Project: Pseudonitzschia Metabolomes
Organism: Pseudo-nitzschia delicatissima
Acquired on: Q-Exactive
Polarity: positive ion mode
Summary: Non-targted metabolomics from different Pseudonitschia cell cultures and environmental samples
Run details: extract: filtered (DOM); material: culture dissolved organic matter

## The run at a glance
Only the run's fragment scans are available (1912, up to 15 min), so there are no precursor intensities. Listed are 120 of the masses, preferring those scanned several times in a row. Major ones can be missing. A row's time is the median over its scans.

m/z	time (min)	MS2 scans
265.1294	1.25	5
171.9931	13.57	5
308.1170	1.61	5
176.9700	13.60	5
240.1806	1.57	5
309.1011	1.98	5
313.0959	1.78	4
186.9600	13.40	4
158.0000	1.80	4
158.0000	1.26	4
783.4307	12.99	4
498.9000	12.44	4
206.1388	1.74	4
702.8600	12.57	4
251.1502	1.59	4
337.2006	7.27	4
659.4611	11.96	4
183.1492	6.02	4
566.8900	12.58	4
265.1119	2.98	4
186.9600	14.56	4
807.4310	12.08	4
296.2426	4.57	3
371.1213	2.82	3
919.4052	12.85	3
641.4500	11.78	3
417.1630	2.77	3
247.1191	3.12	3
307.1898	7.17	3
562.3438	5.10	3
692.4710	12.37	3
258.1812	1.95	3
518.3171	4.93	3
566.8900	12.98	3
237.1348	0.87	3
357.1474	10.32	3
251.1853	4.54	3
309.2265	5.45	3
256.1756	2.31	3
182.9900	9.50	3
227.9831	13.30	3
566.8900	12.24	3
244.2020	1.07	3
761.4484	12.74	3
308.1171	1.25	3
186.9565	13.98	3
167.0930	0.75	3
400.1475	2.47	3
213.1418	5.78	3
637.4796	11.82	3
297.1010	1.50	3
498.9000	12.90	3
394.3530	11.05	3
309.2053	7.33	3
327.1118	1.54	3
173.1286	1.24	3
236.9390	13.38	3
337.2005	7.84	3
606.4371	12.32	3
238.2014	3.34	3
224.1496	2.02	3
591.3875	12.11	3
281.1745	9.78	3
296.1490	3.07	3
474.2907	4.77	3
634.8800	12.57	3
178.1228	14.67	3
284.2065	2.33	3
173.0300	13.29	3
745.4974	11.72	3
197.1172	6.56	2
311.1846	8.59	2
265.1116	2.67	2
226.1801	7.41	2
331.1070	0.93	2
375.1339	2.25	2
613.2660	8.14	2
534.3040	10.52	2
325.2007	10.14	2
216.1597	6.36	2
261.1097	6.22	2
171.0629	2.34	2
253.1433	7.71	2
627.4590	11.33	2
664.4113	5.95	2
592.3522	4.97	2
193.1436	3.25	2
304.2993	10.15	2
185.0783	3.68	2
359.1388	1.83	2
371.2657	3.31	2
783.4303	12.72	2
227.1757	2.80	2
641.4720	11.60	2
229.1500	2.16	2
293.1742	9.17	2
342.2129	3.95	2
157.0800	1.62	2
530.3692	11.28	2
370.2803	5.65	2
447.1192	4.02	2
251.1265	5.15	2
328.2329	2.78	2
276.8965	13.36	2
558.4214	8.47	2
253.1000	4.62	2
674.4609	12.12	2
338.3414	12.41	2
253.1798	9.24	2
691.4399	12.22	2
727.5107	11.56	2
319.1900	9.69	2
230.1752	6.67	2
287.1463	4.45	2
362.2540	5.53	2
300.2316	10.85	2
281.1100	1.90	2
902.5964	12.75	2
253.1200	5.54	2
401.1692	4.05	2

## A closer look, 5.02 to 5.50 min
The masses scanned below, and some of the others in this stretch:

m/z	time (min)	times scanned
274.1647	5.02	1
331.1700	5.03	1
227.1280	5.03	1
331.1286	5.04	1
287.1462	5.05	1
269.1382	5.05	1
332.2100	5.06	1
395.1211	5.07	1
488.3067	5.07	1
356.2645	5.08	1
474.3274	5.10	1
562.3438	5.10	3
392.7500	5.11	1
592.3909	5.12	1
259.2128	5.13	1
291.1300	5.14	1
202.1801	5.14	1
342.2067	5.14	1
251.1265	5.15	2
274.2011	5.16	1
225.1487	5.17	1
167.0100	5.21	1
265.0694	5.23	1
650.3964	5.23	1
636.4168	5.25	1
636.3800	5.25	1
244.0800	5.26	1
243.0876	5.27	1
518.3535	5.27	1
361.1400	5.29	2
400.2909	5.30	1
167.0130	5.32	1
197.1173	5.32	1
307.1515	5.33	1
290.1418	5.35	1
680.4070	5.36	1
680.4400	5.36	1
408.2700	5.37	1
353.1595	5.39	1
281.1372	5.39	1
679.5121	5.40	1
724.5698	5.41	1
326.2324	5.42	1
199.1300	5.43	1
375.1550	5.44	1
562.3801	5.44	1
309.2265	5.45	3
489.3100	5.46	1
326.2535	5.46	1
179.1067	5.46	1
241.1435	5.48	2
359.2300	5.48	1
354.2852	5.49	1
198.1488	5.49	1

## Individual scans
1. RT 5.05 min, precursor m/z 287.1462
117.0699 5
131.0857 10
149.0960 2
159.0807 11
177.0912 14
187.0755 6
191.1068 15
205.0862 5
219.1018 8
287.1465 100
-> Ion C12H24NaO6+, likely [M+Na]+ of C12H24O6; structure open. This ion alone may not settle the call. (p = 0.83).
Peaks:
  m/z 117.0699 C9H9+
  m/z 131.0857 C10H11+
  m/z 149.0960 C10H13O+
  m/z 159.0807 C11H11O+
  m/z 177.0912 C11H13O2+
  m/z 191.1068 C12H15O2+
  m/z 287.1465 precursor

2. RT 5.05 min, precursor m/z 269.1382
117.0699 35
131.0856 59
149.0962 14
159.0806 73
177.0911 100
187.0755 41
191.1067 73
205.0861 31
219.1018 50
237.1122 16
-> The ion is C14H21O5+. (p = 1.00).
Peaks:
  m/z 117.0699 C9H9+
  m/z 131.0856 C10H11+
  m/z 149.0962 C10H13O+
  m/z 159.0806 C11H11O+
  m/z 177.0911 C11H13O2+ loss of C3H8O3
  m/z 187.0755 C12H11O2+
  m/z 191.1067 C12H15O2+ loss of C2H6O3
  m/z 205.0861 C12H13O3+
  m/z 219.1018 C13H15O3+
  m/z 237.1122 C13H17O4+ loss of CH4O

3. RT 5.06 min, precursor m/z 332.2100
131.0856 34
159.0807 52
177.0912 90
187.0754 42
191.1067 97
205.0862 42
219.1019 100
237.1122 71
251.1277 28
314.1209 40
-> Small ions: 131.0856 C10H11+. Tentative formulas, best first: C16H31ClN3O2+, score 0.09. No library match.

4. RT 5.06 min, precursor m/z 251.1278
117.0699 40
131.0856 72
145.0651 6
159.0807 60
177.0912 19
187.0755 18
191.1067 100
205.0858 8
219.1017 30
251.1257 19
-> The ion is C14H19O4+. (p = 1.00).
Peaks:
  m/z 117.0699 C9H9+
  m/z 131.0856 C10H11+
  m/z 145.0651 C10H9O+
  m/z 159.0807 C11H11O+ loss of C3H8O3
  m/z 177.0912 C11H13O2+ loss of C3H6O2
  m/z 187.0755 C12H11O2+
  m/z 191.1067 C12H15O2+ loss of C2H4O2
  m/z 205.0858 C12H13O3+ loss of C2H6O
  m/z 219.1017 C13H15O3+ loss of CH4O
  m/z 251.1257 precursor

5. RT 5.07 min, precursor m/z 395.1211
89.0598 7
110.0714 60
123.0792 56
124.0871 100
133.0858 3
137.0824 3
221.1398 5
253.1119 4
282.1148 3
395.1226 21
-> Tentative formulas, best first: C17H23N4O3S2+, score 0.58. Top candidate: [M+H]+ of C17H22N4O3S2. Assuming C17H23N4O3S2+: peaks explained: 124.0871 C6H10N3+, 110.0714 C5H8N3+. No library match.

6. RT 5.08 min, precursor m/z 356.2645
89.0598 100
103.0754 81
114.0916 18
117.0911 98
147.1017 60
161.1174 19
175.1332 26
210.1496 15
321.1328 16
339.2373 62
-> Ion C16H38NO7+, likely [M+NH4]+ of C16H34O7; structure open. (p = 0.94). Likely class: Organooxygen compounds.
Peaks:
  m/z 89.0598 C4H9O2+
  m/z 103.0754 C5H11O2+
  m/z 117.0911 C6H13O2+
  m/z 147.1017 C7H15O3+
  m/z 161.1174 C8H17O3+
  m/z 175.1332 C9H19O3+
  m/z 339.2373 C16H35O7+ loss of NH3
Possible structures for C16H34O7 [M+NH4]+ (probability):
  OCCCOCCCOCCCOCCCOCCOCCO (in silico), p=7%
  CC(O)COC(C)COC(C)COC(C)COCCOCCO, p=4%
  other, p=89%

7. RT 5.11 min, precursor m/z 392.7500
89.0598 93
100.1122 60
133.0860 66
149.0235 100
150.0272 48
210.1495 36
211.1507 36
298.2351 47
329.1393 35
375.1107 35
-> Small ions: 133.0860 C6H13O3+, 100.1122 C6H14N+, 89.0598 C4H9O2+. Often a marker: 133.0860 (polyethylene glycol unit), 89.0598 (polyethylene glycol unit); isomers are possible. No formula scored well. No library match.

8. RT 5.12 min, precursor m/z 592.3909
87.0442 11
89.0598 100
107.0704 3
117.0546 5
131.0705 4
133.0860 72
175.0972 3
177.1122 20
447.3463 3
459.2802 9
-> Tentatively OCCOCCOCCOCCOCCOCCCCOCCOCCOCCOCCOCCOCCO or a related isomer (C26H54O13, [M+NH4]+). (p = 0.50). Likely class: Organooxygen compounds.
Peaks:
  m/z 87.0442 C4H7O2+
  m/z 89.0598 C4H9O2+
  m/z 117.0546 C5H9O3+
  m/z 133.0860 C6H13O3+
  m/z 177.1122 C8H17O4+
  m/z 459.2802 C20H43O11+

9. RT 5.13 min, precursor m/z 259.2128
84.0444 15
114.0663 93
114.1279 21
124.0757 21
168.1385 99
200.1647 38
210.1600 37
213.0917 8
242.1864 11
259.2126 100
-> Ion C12H27N4O2+, likely [M+H]+ of C12H26N4O2; structure open. (p = 0.76). Likely class: Carboxylic acids and derivatives. This scan alone may not settle the call.
Peaks:
  m/z 84.0444 C4H6NO+
  m/z 114.0663 C4H8N3O+
  m/z 114.1279 C7H16N+
  m/z 124.0757 C7H10NO+
  m/z 168.1385 C10H18NO+ loss of C2H9N3O
  m/z 200.1647 C11H22NO2+ loss of CH5N3
  m/z 210.1600 C11H20N3O+
  m/z 242.1864 C12H24N3O2+ loss of NH3
  m/z 259.2126 precursor

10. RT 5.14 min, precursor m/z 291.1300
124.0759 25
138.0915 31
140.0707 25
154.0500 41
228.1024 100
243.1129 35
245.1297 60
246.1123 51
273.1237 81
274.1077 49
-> Small ions: 154.0500 C7H8NO3+, 140.0707 C7H10NO2+, 138.0915 C8H12NO+, 124.0759 C7H10NO+. No formula scored well. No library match.

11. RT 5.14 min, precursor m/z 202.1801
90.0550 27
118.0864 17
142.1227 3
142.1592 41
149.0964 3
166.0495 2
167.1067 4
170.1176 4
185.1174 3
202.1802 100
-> Tentatively CCCCCC(CC)NC(C)C(=O)O or a related isomer (C11H23NO2, [M+H]+). (p = 0.54).
Peaks:
  m/z 90.0550 C3H8NO2+
  m/z 118.0864 C5H12NO2+ loss of C6H12
  m/z 142.1227 C8H16NO+ loss of C3H8O
  m/z 142.1592 C9H20N+ loss of C2H4O2
  m/z 202.1802 precursor
Possible structures for C11H23NO2 [M+H]+ (probability):
  CCCCCC(CC)NC(C)C(=O)O, p=31%
  3-methyl-2-(3-methylpentan-2-ylamino)butanoic acid, CCC(C)C(C)NC(C(=O)O)C(C)C, p=5%
  other, p=64%

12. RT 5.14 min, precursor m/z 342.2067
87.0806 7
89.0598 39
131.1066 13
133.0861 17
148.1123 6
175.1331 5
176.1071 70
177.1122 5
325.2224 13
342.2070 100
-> Ion formula probably C21H28NO3+. (p = 0.83).
Peaks:
  m/z 87.0806 C5H11O+
  m/z 131.1066 C7H15O2+
  m/z 148.1123 C10H14N+
  m/z 175.1331 C9H19O3+
  m/z 176.1071 C11H14NO+
  m/z 342.2070 precursor

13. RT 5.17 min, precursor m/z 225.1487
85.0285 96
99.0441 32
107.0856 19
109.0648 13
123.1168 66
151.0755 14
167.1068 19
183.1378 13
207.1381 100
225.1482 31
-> The ion is C13H21O3+. (p = 1.00).
Peaks:
  m/z 85.0285 C4H5O2+
  m/z 99.0441 C5H7O2+
  m/z 107.0856 C8H11+
  m/z 109.0648 C7H9O+
  m/z 123.1168 C9H15+
  m/z 151.0755 C9H11O2+ loss of C4H10O
  m/z 167.1068 C10H15O2+ loss of C3H6O
  m/z 183.1378 C11H19O2+ loss of C2H2O
  m/z 207.1381 C13H19O2+ loss of H2O
  m/z 225.1482 precursor

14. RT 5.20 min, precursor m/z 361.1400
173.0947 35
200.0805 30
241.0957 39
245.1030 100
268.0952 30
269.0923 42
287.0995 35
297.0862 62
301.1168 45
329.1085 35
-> Ion formula probably C18H21N2O6+.

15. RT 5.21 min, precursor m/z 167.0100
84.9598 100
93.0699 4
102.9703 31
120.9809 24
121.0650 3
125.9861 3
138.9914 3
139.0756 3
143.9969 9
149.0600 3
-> Likely calcium adduct ion: CaC3H8N2O2Na+. (p = 0.86)

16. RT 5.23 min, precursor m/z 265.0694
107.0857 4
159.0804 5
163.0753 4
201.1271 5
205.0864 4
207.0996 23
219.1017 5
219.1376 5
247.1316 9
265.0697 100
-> Ion formula probably C12H10N4NaO2+. This ion alone may not settle the call.

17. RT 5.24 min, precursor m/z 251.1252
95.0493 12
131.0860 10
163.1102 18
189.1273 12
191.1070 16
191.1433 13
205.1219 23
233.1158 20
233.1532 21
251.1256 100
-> Ion C12H20NaO4+, likely [M+Na]+ of C12H20O4; structure open. (p = 0.76).
Peaks:
  m/z 95.0493 C6H7O+
  m/z 131.0860 C10H11+
  m/z 163.1102 C9H16NaO+ loss of C3H4O3
  m/z 191.1070 C12H15O2+
  m/z 233.1158 C12H18NaO3+ loss of H2O
  m/z 251.1256 precursor

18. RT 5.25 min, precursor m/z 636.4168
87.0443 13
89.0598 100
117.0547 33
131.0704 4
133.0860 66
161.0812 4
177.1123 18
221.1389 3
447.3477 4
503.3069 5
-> Ion C28H62NO14+, likely [M+NH4]+ of C28H58O14; structure open. (p = 0.92). Likely class: Organooxygen compounds.
Peaks:
  m/z 87.0443 C4H7O2+
  m/z 89.0598 C4H9O2+
  m/z 117.0547 C5H9O3+
  m/z 133.0860 C6H13O3+
  m/z 161.0812 C7H13O4+
  m/z 177.1123 C8H17O4+
  m/z 503.3069 C22H47O12+
Possible structures for C28H58O14 [M+NH4]+ (probability):
  CCOCCOCCOCCOCCOCCOCCOCCOCCOCCOCCOCCOCCOCCO, p=19%
  OCCOCCOCCOCCOCCOCCOCCCCOCCOCCOCCOCCOCCOCCO (in silico), p=13%
  other, p=68%

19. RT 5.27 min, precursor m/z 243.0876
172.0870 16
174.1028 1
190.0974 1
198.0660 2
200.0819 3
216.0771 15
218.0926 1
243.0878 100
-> Level 2: lumichrome | C12H10N4O2 | [M+H]+ | Cc1cc2nc3nc(O)nc(O)c3nc2cc1C. Compound class: Organoheterocyclic compounds > Pteridines and derivatives.
Peaks:
  m/z 172.0870 C10H10N3+ loss of C2HNO2
  m/z 198.0660 C11H8N3O+ loss of CH3NO
  m/z 200.0819 C11H10N3O+ loss of HNCO
  m/z 216.0771 C11H10N3O2+ loss of HCN
  m/z 243.0878 precursor

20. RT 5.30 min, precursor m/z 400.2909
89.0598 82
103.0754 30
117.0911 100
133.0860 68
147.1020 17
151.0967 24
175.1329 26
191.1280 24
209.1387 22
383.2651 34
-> Ion C18H42NO8+, likely [M+NH4]+ of C18H38O8; structure open. (p = 0.96). Likely class: Organooxygen compounds.
Peaks:
  m/z 89.0598 C4H9O2+
  m/z 103.0754 C5H11O2+
  m/z 117.0911 C6H13O2+
  m/z 133.0860 C6H13O3+
  m/z 147.1020 C7H15O3+
  m/z 151.0967 C6H15O4+
  m/z 175.1329 C9H19O3+
  m/z 191.1280 C9H19O4+
  m/z 209.1387 C9H21O5+
  m/z 383.2651 C18H39O8+ loss of NH3
Possible structures for C18H38O8 [M+NH4]+ (probability):
  CC(CO)OCC(C)OCC(C)OCC(C)OCCOCCOCCO (in silico), p=6%
  OCCCOCCCOCCCOCCCOCCOCCOCCO (in silico), p=4%
  other, p=90%

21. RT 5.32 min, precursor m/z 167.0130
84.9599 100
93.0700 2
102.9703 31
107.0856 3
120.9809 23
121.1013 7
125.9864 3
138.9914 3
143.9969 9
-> Reads as inorganic or metal-containing ion. (p = 0.80)

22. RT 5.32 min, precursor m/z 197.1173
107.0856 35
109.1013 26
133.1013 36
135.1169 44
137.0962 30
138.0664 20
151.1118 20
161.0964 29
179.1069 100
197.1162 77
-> Tentatively Loliolide, CC1(C)CC(O)CC2(C)OC(=O)C=C12 (C11H16O3, [M+H]+). (p = 0.65). Likely class: Benzofurans.
Peaks:
  m/z 107.0856 C8H11+ loss of C3H6O3
  m/z 109.1013 C8H13+ loss of C3H4O3
  m/z 133.1013 C10H13+ loss of CH2O2 + H2O
  m/z 135.1169 C10H15+ loss of CH2O3
  m/z 137.0962 C9H13O+ loss of C2H4O2
  m/z 151.1118 C10H15O+ loss of CH2O2
  m/z 161.0964 C11H13O+ loss of 2 H2O
  m/z 179.1069 C11H15O2+ loss of H2O
  m/z 197.1162 precursor
Possible structures for C11H16O3 [M+H]+ (probability):
  Loliolide, CC1(C)CC(O)CC2(C)OC(=O)C=C12, p=65%
  other, p=35%

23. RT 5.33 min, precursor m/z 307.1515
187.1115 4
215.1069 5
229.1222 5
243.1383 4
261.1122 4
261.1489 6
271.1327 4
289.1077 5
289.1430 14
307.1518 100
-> Ion formula probably C15H24NaO5+. (p = 0.62).
Peaks:
  m/z 187.1115 C13H15O+
  m/z 215.1069 C14H15O2+
  m/z 229.1222 C15H17O2+
  m/z 307.1518 precursor

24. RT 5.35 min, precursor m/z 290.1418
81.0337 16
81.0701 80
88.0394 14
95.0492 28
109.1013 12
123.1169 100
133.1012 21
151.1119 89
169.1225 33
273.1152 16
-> Ion C13H24NO4S+, likely [M+H]+ of C13H23NO4S; structure open. (p = 0.96). Likely class: Carboxylic acids and derivatives.
Peaks:
  m/z 81.0337 C5H5O+
  m/z 81.0701 C6H9+
  m/z 88.0394 C3H6NO2+
  m/z 95.0492 C6H7O+
  m/z 109.1013 C8H13+
  m/z 123.1169 C9H15+
  m/z 133.1012 C10H13+
  m/z 151.1119 C10H15O+
  m/z 169.1225 C10H17O2+
  m/z 273.1152 C13H21O4S+ loss of NH3

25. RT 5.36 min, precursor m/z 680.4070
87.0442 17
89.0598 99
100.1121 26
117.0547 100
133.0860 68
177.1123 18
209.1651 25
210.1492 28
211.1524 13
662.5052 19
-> Ion formula probably C29H62NO16+. (p = 0.82).
Peaks:
  m/z 87.0442 C4H7O2+
  m/z 89.0598 C4H9O2+
  m/z 117.0547 C5H9O3+
  m/z 133.0860 C6H13O3+
  m/z 177.1123 C8H17O4+
  m/z 210.1492 C12H20NO2+

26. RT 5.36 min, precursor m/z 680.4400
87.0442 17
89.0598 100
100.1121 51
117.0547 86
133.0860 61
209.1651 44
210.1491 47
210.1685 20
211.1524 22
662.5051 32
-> Small ions: 133.0860 C6H13O3+, 117.0547 C5H9O3+, 100.1121 C6H14N+, 89.0598 C4H9O2+, 87.0442 C4H7O2+. Often a marker: 133.0860 (polyethylene glycol unit), 89.0598 (polyethylene glycol unit); isomers are possible. No formula scored well. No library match.

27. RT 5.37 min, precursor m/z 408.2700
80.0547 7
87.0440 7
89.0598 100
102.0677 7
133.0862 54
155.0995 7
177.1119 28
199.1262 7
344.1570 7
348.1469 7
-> Small ions: 133.0862 C6H13O3+, 89.0598 C4H9O2+, 87.0440 C4H7O2+. Often a marker: 133.0862 (polyethylene glycol unit), 89.0598 (polyethylene glycol unit); isomers are possible. No formula scored well. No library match.

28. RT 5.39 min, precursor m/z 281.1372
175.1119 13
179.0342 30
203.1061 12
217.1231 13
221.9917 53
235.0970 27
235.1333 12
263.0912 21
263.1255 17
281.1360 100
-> No formula scored well. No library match.

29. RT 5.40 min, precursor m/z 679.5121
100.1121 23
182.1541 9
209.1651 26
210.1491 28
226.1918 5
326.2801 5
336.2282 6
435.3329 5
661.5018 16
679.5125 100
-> Tentatively O=C1CCCCC(=O)NCCCCCCNC(=O)CCCCC(=O)NCCCCCCNC(=O)CCCCC(=O)NCCCCCCN1 or a related isomer (C36H66N6O6, [M+H]+). (p = 0.51). Likely class: Lactams.
Peaks:
  m/z 100.1121 C6H14N+
  m/z 182.1541 C11H20NO+
  m/z 209.1651 C12H21N2O+
  m/z 210.1491 C12H20NO2+
  m/z 226.1918 C12H24N3O+
  m/z 326.2801 C18H36N3O2+
  m/z 336.2282 C18H30N3O3+
  m/z 435.3329 C24H43N4O3+
  m/z 661.5018 C36H65N6O5+ loss of H2O
  m/z 679.5125 precursor
Possible structures for C36H66N6O6 [M+H]+ (probability):
  O=C1CCCCC(=O)NCCCCCCNC(=O)CCCCC(=O)NCCCCCCNC(=O)CCCCC(=O)NCCCCCCN1, p=35%
  other, p=65%

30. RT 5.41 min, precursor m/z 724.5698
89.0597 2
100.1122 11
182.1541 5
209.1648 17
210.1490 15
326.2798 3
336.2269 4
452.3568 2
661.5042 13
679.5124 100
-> Mass differences fit C2H7N to 679.5124. Small ions: 100.1122 C6H14N+. No formula scored well. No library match.

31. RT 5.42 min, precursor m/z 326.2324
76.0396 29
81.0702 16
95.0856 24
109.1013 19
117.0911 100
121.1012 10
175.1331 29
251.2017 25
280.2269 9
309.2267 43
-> The ion is C18H32NO4+. (p = 0.98).
Peaks:
  m/z 76.0396 C2H6NO2+
  m/z 81.0702 C6H9+
  m/z 95.0856 C7H11+
  m/z 109.1013 C8H13+
  m/z 117.0911 C6H13O2+
  m/z 121.1012 C9H13+
  m/z 175.1331 C9H19O3+
  m/z 251.2017 C16H27O2+ loss of C2H5NO2
  m/z 280.2269 C17H30NO2+ loss of CH2O2

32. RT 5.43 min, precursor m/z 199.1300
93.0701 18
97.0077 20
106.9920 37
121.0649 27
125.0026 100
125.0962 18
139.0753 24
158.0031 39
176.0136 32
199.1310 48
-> Small ions: 125.0962 C8H13O+. No formula scored well. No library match.

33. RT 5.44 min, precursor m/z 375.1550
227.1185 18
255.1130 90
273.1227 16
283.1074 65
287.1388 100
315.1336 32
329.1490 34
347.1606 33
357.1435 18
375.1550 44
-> Ion C19H23N2O6+, likely [M+H]+ of C19H22N2O6; structure open. (p = 0.91).
Peaks:
  m/z 227.1185 C14H15N2O+
  m/z 255.1130 C15H15N2O2+
  m/z 273.1227 C15H17N2O3+
  m/z 283.1074 C16H15N2O3+ loss of C3H8O3
  m/z 287.1388 C16H19N2O3+ loss of C3H4O3
  m/z 315.1336 C17H19N2O4+ loss of C2H4O2
  m/z 329.1490 C18H21N2O4+ loss of CH2O2
  m/z 347.1606 C18H23N2O5+ loss of CO
  m/z 357.1435 C19H21N2O5+ loss of H2O
  m/z 375.1550 precursor
Possible structures for C19H22N2O6 [M+H]+ (probability):
  COC(=O)CCc1c(C=O)[nH]c(C=C2NC(=O)C(CCC(=O)O)=C2C)c1C (in silico), p=8%
  Cc1c(C=O)[nH]c(Cc2[nH]c(C=O)c(C)c2CCC(=O)O)c1CCC(=O)O, p=4%
  COC(=O)CCc1c(C=C2NC(=O)C(C)=C2CCC(=O)O)[nH]c(C=O)c1C (in silico), p=3%
  COC(=O)CCC1=C(C)C(=O)NC1=Cc1[nH]c(C=O)c(C)c1CCC(=O)O (in silico), p=3%
  other, p=82%

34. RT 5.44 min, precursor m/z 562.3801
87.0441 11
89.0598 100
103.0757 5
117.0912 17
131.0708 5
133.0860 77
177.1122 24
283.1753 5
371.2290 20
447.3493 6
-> Ion C25H56NO12+, likely [M+NH4]+ of C25H52O12; structure open. (p = 0.95). Likely class: Organooxygen compounds.
Peaks:
  m/z 87.0441 C4H7O2+
  m/z 89.0598 C4H9O2+
  m/z 103.0757 C5H11O2+
  m/z 117.0912 C6H13O2+
  m/z 131.0708 C6H11O3+
  m/z 133.0860 C6H13O3+
  m/z 177.1122 C8H17O4+
  m/z 283.1753 C12H27O7+
  m/z 371.2290 C16H35O9+
Possible structures for C25H52O12 [M+NH4]+ (probability):
  CC(C)OCCOCCOCCOCCOCCOCCOCCOCCOCCOCCOCCO, p=6%
  CCOCCOCCOCCOCCOCCOCCOCCOCCOCCOCCOCCOC, p=5%
  CC(COCCOCCOCCOCCOCCO)OCC(C)OCC(C)OCCOCCOCCO (in silico), p=4%
  other, p=85%

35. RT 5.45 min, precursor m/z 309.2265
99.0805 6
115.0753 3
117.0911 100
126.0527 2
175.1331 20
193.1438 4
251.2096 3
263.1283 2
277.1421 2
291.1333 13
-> Ion C15H33O6+, likely [M+H]+ of C15H32O6; structure open. (p = 0.97). Likely class: Organooxygen compounds.
Peaks:
  m/z 99.0805 C6H11O+
  m/z 117.0911 C6H13O2+
  m/z 175.1331 C9H19O3+
Possible structures for C15H32O6 [M+H]+ (probability):
  PPG (5), CC(O)COC(C)COC(C)COC(C)COC(C)CO, p=20%
  OCCCOCCCOCCCOCCCOCCCO, p=10%
  CC(O)COCC(C)OC(C)COCC(C)OC(C)CO, p=8%
  CC(O)COC(C)COCC(C)OCC(C)OCC(C)O, p=5%
  CC(O)COCC(C)OCC(C)OCC(C)OCC(C)O (in silico), p=3%
  other, p=54%

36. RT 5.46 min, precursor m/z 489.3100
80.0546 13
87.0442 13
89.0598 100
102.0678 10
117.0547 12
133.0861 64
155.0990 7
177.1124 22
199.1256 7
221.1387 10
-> Small ions: 133.0861 C6H13O3+, 117.0547 C5H9O3+, 89.0598 C4H9O2+, 87.0442 C4H7O2+. Often a marker: 133.0861 (polyethylene glycol unit), 89.0598 (polyethylene glycol unit); isomers are possible. No formula scored well. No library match.

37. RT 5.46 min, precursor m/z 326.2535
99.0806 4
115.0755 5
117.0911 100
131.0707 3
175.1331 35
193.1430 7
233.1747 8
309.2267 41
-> Elutes with scan 35, and the two masses fit one molecule, C15H32O6, as [M+H]+ there and [M+NH4]+ here. Tentatively PPG (5), CC(O)COC(C)COC(C)COC(C)COC(C)CO or a related isomer (C15H32O6, [M+NH4]+). (p = 0.57). Likely class: Organooxygen compounds.
Peaks:
  m/z 115.0755 C6H11O2+
  m/z 117.0911 C6H13O2+
  m/z 175.1331 C9H19O3+
  m/z 193.1430 C9H21O4+
  m/z 233.1747 C12H25O4+
  m/z 309.2267 C15H33O6+ loss of NH3
Possible structures for C15H32O6 [M+NH4]+ (probability):
  PPG (5), CC(O)COC(C)COC(C)COC(C)COC(C)CO, p=33%
  OCCCOCCCOCCCOCCCOCCCO, p=22%
  CC(O)COCC(C)OCC(C)OCC(C)OCC(C)O (in silico), p=6%
  CC(O)COC(C)COCC(C)OCC(C)OCC(C)O, p=4%
  CC(O)COCC(C)OC(C)COCC(C)OC(C)CO, p=3%
  other, p=32%

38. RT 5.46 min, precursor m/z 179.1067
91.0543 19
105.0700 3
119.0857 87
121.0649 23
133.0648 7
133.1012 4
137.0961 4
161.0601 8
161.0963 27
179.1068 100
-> The ion is C11H15O2+. (p = 1.00).
Peaks:
  m/z 91.0543 C7H7+ loss of C4H8O2
  m/z 119.0857 C9H11+ loss of C2H4O2
  m/z 121.0649 C8H9O+ loss of C3H6O
  m/z 133.0648 C9H9O+ loss of C2H6O
  m/z 133.1012 C10H13+ loss of CH2O2
  m/z 137.0961 C9H13O+ loss of C2H2O
  m/z 161.0963 C11H13O+ loss of H2O
  m/z 179.1068 precursor

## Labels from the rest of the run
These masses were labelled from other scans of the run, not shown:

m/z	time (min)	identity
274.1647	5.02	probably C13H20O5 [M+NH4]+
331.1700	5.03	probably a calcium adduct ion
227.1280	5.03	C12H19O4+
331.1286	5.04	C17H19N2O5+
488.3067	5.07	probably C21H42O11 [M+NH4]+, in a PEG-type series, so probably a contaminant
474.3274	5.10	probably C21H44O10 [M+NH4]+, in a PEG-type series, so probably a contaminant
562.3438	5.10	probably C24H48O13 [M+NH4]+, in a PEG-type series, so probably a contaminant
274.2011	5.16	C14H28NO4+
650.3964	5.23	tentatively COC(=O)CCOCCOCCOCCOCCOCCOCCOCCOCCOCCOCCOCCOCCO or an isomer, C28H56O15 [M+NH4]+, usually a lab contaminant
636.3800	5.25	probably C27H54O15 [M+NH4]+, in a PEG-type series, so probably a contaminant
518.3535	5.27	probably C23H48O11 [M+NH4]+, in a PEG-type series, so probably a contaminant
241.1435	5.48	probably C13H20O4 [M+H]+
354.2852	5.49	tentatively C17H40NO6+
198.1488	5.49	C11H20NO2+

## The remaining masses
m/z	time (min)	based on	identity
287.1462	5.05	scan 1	probably C12H24O6 [M+Na]+
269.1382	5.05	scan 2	C14H21O5+
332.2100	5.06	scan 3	unknown
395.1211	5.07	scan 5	unknown
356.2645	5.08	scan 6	probably C16H34O7 [M+NH4]+, in a PEG-type series, so probably a contaminant
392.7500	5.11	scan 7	unknown
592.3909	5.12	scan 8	tentatively OCCOCCOCCOCCOCCOCCCCOCCOCCOCCOCCOCCOCCO or an isomer, C26H54O13 [M+NH4]+, usually a lab contaminant
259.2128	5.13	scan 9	probably C12H26N4O2 [M+H]+
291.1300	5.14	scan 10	unknown
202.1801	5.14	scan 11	tentatively CCCCCC(CC)NC(C)C(=O)O or an isomer, C11H23NO2 [M+H]+
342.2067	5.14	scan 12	tentatively C21H28NO3+
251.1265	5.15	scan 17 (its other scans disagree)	probably C12H20O4 [M+Na]+
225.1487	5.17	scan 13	C13H21O3+
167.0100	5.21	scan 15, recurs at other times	probably a calcium adduct ion (perhaps background, or a peak's tail)
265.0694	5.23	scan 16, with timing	probably [M+Na]+ of the molecule that gives 243.0876 (putatively lumichrome)
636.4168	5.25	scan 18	probably C28H58O14 [M+NH4]+, in a PEG-type series, so probably a contaminant
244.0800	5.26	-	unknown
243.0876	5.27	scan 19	putatively lumichrome, C12H10N4O2 [M+H]+
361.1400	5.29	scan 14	tentatively C18H21N2O6+
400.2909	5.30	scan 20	probably C18H38O8 [M+NH4]+, in a PEG-type series, so probably a contaminant
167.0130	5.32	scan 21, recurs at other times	probably an inorganic or metal-containing ion (perhaps background, or a peak's tail)
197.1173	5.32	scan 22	tentatively Loliolide, C11H16O3 [M+H]+
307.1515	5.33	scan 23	tentatively C15H24NaO5+
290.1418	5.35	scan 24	probably C13H23NO4S [M+H]+
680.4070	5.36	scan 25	tentatively C29H62NO16+, in a PEG-type series, so probably a contaminant
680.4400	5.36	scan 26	unknown
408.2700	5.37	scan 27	unknown
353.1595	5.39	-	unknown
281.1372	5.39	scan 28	unknown
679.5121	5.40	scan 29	tentatively O=C1CCCCC(=O)NCCCCCCNC(=O)CCCCC(=O)NCCCCCCNC(=O)CCCCC(=O)NCCCCCCN1 or an isomer, C36H66N6O6 [M+H]+, usually a lab contaminant
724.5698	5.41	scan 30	unknown
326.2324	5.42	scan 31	C18H32NO4+
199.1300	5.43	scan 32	unknown
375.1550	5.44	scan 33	probably C19H22N2O6 [M+H]+
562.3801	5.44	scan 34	probably C25H52O12 [M+NH4]+, in a PEG-type series, so probably a contaminant
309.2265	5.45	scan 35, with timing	probably [M+H]+ of the molecule that gives 326.2535 (tentatively PPG (5) or an isomer), usually a lab contaminant
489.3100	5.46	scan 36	unknown
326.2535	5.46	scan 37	tentatively PPG (5) or an isomer, C15H32O6 [M+NH4]+, usually a lab contaminant
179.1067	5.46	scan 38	C11H15O2+
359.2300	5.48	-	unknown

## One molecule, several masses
- At 5.27 min, 2 masses probably come from one molecule, putatively lumichrome (C12H10N4O2): 243.0876 [M+H]+ and 265.0694 [M+Na]+.
- At 5.46 min, 2 masses probably come from one molecule, tentatively PPG (5) or an isomer (C15H32O6), usually a lab contaminant: 326.2535 [M+NH4]+ and 309.2265 [M+H]+.